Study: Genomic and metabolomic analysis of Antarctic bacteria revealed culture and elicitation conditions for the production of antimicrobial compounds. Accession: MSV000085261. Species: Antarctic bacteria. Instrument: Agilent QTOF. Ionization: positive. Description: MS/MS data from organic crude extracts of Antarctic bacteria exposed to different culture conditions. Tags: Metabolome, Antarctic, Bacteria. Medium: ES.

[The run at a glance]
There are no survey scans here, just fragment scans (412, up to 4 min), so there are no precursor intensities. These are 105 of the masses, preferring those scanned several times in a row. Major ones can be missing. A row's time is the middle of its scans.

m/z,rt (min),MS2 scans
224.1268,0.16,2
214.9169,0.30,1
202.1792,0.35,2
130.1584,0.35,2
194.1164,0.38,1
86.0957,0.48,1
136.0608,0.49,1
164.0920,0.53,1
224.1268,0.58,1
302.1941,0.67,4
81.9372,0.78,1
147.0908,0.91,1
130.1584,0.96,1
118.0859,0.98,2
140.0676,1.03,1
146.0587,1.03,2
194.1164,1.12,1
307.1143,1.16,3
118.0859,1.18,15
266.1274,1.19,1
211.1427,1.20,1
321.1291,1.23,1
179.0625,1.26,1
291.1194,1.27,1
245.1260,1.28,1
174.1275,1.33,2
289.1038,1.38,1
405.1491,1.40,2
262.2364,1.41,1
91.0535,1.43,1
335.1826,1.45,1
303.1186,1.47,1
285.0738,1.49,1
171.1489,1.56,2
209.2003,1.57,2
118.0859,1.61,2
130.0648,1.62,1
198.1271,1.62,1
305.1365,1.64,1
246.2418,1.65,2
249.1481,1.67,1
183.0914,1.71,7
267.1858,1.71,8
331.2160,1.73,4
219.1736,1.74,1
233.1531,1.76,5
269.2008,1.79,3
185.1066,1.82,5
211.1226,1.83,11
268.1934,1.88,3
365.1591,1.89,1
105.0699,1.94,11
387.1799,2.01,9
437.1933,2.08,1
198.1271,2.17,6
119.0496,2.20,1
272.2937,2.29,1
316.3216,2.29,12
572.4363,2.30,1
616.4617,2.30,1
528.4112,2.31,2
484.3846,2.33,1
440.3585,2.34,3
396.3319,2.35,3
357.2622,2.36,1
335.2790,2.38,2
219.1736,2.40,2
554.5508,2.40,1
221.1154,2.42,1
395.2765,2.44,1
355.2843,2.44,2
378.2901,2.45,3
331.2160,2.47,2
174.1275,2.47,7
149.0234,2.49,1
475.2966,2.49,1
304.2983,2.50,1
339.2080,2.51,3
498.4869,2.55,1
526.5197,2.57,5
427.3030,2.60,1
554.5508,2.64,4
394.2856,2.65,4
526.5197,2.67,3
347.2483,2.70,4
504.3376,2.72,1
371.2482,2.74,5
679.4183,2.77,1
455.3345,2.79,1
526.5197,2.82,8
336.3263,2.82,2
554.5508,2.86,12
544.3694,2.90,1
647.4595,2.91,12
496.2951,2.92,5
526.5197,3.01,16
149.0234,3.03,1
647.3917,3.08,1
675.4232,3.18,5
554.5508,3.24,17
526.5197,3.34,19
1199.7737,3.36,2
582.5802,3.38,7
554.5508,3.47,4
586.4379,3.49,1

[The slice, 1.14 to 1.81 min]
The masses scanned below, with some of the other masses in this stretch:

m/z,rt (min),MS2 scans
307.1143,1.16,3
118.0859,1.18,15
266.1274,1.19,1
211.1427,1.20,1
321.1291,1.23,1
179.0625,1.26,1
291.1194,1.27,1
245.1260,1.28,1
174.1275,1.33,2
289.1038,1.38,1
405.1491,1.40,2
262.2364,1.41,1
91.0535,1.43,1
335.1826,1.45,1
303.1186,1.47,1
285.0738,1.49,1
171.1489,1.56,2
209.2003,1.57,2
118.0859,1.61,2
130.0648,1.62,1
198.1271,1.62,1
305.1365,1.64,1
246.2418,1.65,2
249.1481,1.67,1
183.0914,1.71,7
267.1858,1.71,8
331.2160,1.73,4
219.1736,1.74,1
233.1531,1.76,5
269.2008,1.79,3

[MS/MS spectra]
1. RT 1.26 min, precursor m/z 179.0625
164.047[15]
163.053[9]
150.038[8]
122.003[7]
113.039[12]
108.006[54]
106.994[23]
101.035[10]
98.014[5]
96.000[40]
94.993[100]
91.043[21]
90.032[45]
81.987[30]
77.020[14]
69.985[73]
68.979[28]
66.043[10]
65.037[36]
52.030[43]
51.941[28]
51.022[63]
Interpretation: Ion formula probably C9H11N2S+. A better scan would help confirm this. Much of the strong signal is not assigned to this ion.

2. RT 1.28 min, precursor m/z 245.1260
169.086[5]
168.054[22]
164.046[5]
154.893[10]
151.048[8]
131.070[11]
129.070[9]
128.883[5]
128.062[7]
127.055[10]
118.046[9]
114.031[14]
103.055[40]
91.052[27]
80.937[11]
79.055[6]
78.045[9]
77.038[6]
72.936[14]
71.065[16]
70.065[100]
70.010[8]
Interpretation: Likely formula C14H16N2O2 ([M+H]+, ion C14H17N2O2+). A better scan would help confirm this. Confidence 0.80.
Fragment ions:
- 70.065 = C4H8N+
- 77.038 = C6H5+
- 79.055 = C6H7+
- 91.052 = C7H7+
- 103.055 = C8H7+
- 127.055 = C10H7+
- 129.070 = C10H9+

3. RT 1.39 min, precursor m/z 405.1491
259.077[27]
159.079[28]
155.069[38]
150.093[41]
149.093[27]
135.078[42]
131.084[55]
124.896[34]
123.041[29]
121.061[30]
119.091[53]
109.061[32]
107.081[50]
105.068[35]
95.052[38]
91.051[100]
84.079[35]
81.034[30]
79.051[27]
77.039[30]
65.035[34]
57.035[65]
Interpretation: Low-mass fragments fit 77.039 C6H5+.

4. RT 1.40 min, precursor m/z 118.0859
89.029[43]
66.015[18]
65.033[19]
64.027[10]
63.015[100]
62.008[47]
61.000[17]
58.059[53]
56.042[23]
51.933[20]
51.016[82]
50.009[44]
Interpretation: Composition C5H12NO2+; not identified further. Much of the strong signal is not assigned to this ion.

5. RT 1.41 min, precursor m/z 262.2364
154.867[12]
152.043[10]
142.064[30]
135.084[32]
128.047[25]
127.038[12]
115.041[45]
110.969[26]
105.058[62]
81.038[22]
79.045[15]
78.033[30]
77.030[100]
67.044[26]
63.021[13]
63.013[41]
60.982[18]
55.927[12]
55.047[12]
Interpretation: Ion formula probably C14H32NO3+. A better scan would help confirm this. Much of the strong signal is not assigned to this ion.

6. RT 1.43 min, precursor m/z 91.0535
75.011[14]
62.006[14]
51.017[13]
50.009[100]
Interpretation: Ion formula probably C7H7+. Possibly formed in the source. Much of the strong signal is not assigned to this ion.

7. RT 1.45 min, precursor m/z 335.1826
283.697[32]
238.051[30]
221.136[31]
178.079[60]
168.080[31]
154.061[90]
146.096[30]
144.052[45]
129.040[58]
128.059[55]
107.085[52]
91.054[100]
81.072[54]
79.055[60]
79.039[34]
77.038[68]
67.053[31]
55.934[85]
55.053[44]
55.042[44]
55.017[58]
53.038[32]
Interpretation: Ion formula probably C17H28NaO5+. This spectrum alone may not be enough to confirm it. Confidence 0.60.
Fragment ions:
- 53.038 = C4H5+
- 55.017 = C3H3O+
- 55.053 = C4H7+
- 77.038 = C6H5+
- 79.039 = C2H7O3+
- 79.055 = C6H7+
- 91.054 = C7H7+
- 107.085 = C8H11+

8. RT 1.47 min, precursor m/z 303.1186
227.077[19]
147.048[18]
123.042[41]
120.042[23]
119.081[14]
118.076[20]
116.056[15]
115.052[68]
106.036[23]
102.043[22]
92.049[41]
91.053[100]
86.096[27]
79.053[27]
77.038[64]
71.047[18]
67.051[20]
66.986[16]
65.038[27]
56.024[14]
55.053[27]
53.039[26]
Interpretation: Low-mass fragments fit 86.096 C5H12N+, 55.053 C4H7+, 53.039 C4H5+. Often a marker: 86.096 (leucine or isoleucine immonium); isomers are possible.

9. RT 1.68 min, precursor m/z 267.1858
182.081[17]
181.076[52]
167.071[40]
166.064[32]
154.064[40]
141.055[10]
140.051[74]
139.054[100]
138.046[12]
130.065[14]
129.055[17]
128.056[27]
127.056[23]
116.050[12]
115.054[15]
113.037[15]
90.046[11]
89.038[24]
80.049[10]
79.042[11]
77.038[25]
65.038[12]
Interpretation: Probably not a sample metabolite as such: calcium adduct ion, CaC14H29NO+. Confidence 0.55.

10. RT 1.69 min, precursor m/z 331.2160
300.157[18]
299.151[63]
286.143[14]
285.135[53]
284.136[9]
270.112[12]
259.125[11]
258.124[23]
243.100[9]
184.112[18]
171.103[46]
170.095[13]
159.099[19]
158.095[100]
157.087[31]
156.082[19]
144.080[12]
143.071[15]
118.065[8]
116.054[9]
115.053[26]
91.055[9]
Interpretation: Tentatively CN1C(=CC2=[N+](C)c3ccccc3C2(C)C)C(C)(C)c2ccccc21 (C23H27N2, [M]+). Confidence 0.60.
Possible structures for C23H27N2 [M]+ (probability):
- CN1C(=CC2=[N+](C)c3ccccc3C2(C)C)C(C)(C)c2ccccc21 0.60
- something else 0.40
Fragment ions:
- 91.055 = C7H7+
- 115.053 = C9H7+
- 118.065 = C8H8N+
- 144.080 = C10H10N+
- 158.095 = C11H12N+
- 170.095 = C12H12N+
- 184.112 = C13H14N+

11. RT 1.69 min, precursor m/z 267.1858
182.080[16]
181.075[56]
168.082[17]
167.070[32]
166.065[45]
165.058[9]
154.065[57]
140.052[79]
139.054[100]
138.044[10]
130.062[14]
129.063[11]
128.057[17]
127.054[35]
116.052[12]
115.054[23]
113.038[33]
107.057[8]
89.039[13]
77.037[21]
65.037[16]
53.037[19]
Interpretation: Probably not a sample metabolite as such: calcium adduct ion, CaC14H29NO+. Confidence 0.55.

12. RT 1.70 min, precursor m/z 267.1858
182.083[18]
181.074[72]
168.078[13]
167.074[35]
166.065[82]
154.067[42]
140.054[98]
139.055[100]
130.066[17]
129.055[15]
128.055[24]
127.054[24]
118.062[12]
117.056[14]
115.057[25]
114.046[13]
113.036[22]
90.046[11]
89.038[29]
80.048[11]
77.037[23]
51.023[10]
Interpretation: Probably not a sample metabolite as such: calcium adduct ion, CaC14H29NO+. Confidence 0.55.

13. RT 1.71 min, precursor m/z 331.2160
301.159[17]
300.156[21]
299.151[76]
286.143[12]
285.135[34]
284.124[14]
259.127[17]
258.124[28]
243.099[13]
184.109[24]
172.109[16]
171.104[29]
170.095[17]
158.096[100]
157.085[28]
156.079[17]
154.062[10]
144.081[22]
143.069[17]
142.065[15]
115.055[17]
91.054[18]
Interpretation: Tentatively CN1C(=CC2=[N+](C)c3ccccc3C2(C)C)C(C)(C)c2ccccc21 (C23H27N2, [M]+). Much of the strong signal is not assigned to this ion.

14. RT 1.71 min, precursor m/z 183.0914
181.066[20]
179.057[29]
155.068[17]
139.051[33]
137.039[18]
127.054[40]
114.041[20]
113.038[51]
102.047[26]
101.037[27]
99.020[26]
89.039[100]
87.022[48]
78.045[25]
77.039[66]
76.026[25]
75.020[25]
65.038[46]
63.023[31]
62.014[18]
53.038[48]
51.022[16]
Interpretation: Ion formula probably C12H11N2+. Confidence 0.59.
Fragment ions:
- 51.022 = C4H3+
- 53.038 = C4H5+
- 63.023 = C5H3+
- 65.038 = C5H5+
- 77.039 = C6H5+
- 89.039 = C7H5+ loss of C5H6N2
- 101.037 = C8H5+ loss of C4H6N2
- 113.038 = C9H5+ loss of C3H6N2
- 127.054 = C10H7+ loss of C2H4N2

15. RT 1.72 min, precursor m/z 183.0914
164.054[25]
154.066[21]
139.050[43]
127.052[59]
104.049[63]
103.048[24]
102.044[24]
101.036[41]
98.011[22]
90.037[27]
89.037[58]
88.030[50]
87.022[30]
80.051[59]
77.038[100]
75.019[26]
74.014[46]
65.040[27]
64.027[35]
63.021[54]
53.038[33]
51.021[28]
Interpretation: Composition C12H11N2+; not identified further. A better scan would help confirm this.

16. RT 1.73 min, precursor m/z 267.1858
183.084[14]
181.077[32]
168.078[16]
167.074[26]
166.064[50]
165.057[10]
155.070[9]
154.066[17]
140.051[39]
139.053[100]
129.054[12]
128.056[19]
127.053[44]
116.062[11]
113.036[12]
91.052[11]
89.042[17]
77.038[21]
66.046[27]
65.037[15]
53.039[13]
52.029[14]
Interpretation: Probably not a sample metabolite as such: calcium adduct ion, CaC14H29NO+. Confidence 0.55.

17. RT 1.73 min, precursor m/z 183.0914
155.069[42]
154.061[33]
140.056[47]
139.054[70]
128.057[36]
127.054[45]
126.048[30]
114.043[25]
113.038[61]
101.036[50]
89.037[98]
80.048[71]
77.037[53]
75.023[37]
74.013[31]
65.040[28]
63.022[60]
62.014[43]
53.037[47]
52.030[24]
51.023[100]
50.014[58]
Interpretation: Likely formula C12H10N2 ([M+H]+, ion C12H11N2+). A better scan would help confirm this. Confidence 0.92.
Fragment ions:
- 51.023 = C4H3+
- 53.037 = C4H5+
- 63.022 = C5H3+
- 65.040 = C5H5+
- 77.037 = C6H5+
- 80.048 = C5H6N+
- 89.037 = C7H5+ loss of C5H6N2
- 113.038 = C9H5+ loss of C3H6N2
- 127.054 = C10H7+ loss of C2H4N2
- 139.054 = C11H7+ loss of CH4N2

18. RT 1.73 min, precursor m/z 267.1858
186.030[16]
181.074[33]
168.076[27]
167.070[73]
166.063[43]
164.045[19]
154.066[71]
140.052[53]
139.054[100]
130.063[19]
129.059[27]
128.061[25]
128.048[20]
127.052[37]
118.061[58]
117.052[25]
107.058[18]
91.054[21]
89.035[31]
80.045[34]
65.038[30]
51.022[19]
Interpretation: Probably not a sample metabolite as such: calcium adduct ion, CaC14H29NO+. Confidence 0.55.

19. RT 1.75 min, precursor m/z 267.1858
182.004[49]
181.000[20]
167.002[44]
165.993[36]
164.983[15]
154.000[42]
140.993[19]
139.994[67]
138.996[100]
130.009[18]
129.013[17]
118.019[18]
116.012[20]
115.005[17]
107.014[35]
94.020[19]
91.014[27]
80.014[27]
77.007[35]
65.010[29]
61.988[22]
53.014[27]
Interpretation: Ion formula probably C18H23N2+. A better scan would help confirm this. Much of the strong signal is not assigned to this ion.

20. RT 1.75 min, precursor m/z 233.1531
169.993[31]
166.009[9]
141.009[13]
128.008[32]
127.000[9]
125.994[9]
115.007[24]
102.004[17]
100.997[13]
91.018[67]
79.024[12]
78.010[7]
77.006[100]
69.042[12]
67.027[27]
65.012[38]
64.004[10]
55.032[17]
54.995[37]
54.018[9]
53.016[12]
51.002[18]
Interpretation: Composition C15H21O2+; not identified further. A better scan would help confirm this. Much of the strong signal is not assigned to this ion.

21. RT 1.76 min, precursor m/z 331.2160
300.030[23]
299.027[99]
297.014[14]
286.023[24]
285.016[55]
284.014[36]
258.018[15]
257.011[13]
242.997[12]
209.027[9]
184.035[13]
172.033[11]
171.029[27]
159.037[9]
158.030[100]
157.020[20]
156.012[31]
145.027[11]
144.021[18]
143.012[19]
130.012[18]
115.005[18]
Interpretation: Ion formula probably C23H27N2+. A better scan would help confirm this. Much of the strong signal is not assigned to this ion.

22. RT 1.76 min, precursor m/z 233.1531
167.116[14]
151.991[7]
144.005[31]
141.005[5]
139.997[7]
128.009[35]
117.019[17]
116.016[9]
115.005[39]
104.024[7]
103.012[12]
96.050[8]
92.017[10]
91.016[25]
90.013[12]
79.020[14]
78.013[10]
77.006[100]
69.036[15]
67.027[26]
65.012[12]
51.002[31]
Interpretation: Composition C15H21O2+; not identified further. A better scan would help confirm this. Much of the strong signal is not assigned to this ion.

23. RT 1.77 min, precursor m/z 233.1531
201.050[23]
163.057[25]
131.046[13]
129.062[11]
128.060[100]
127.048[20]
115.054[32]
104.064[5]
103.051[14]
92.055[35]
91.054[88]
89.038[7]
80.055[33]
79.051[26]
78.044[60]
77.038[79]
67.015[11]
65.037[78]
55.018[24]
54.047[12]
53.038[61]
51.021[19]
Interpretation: Likely formula C15H20O2 ([M+H]+, ion C15H21O2+). Confidence 0.71.
Fragment ions:
- 53.038 = C4H5+
- 55.018 = C3H3O+
- 77.038 = C6H5+
- 89.038 = C7H5+
- 91.054 = C7H7+
- 115.054 = C9H7+

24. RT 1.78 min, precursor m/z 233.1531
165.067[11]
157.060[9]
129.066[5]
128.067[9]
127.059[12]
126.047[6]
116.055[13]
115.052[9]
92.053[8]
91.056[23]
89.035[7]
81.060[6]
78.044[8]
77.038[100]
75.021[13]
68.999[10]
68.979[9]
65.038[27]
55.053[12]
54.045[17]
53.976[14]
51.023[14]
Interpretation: Likely formula C15H20O2 ([M+H]+, ion C15H21O2+). Confidence 0.81.
Fragment ions:
- 51.023 = C4H3+
- 55.053 = C4H7+
- 65.038 = C5H5+
- 77.038 = C6H5+

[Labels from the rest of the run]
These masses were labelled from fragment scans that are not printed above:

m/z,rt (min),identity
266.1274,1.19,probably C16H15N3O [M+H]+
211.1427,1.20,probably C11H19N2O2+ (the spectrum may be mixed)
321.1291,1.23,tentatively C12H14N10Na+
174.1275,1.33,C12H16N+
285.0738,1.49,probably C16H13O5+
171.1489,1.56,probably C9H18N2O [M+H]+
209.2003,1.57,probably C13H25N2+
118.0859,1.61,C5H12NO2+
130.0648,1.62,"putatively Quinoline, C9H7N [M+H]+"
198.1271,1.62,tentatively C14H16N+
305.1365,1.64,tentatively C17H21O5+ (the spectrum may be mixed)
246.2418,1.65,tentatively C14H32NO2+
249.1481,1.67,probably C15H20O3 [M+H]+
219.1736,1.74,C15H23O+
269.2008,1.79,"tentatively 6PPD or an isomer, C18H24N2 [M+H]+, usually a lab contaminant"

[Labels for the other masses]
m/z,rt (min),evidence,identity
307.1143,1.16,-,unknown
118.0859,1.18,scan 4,probably C5H12NO2+ (the spectrum may be mixed)
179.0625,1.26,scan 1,tentatively C9H11N2S+ (the spectrum may be mixed)
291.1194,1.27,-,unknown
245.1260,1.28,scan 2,probably C14H16N2O2 [M+H]+
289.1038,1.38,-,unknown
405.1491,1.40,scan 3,unknown
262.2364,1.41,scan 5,tentatively C14H32NO3+ (the spectrum may be mixed)
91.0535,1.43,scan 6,tentatively C7H7+ (the spectrum may be mixed)
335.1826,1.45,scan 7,tentatively C17H28NaO5+
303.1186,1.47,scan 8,unknown
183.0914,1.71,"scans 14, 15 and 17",probably C12H10N2 [M+H]+
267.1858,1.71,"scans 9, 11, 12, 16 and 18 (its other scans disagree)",probably a calcium adduct ion
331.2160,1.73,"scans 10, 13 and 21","tentatively CN1C(=CC2=[N+](C)c3ccccc3C2(C)C)C(C)(C)c2ccccc21, C23H27N2 [M]+, usually a lab contaminant"
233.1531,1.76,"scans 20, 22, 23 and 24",probably C15H20O2 [M+H]+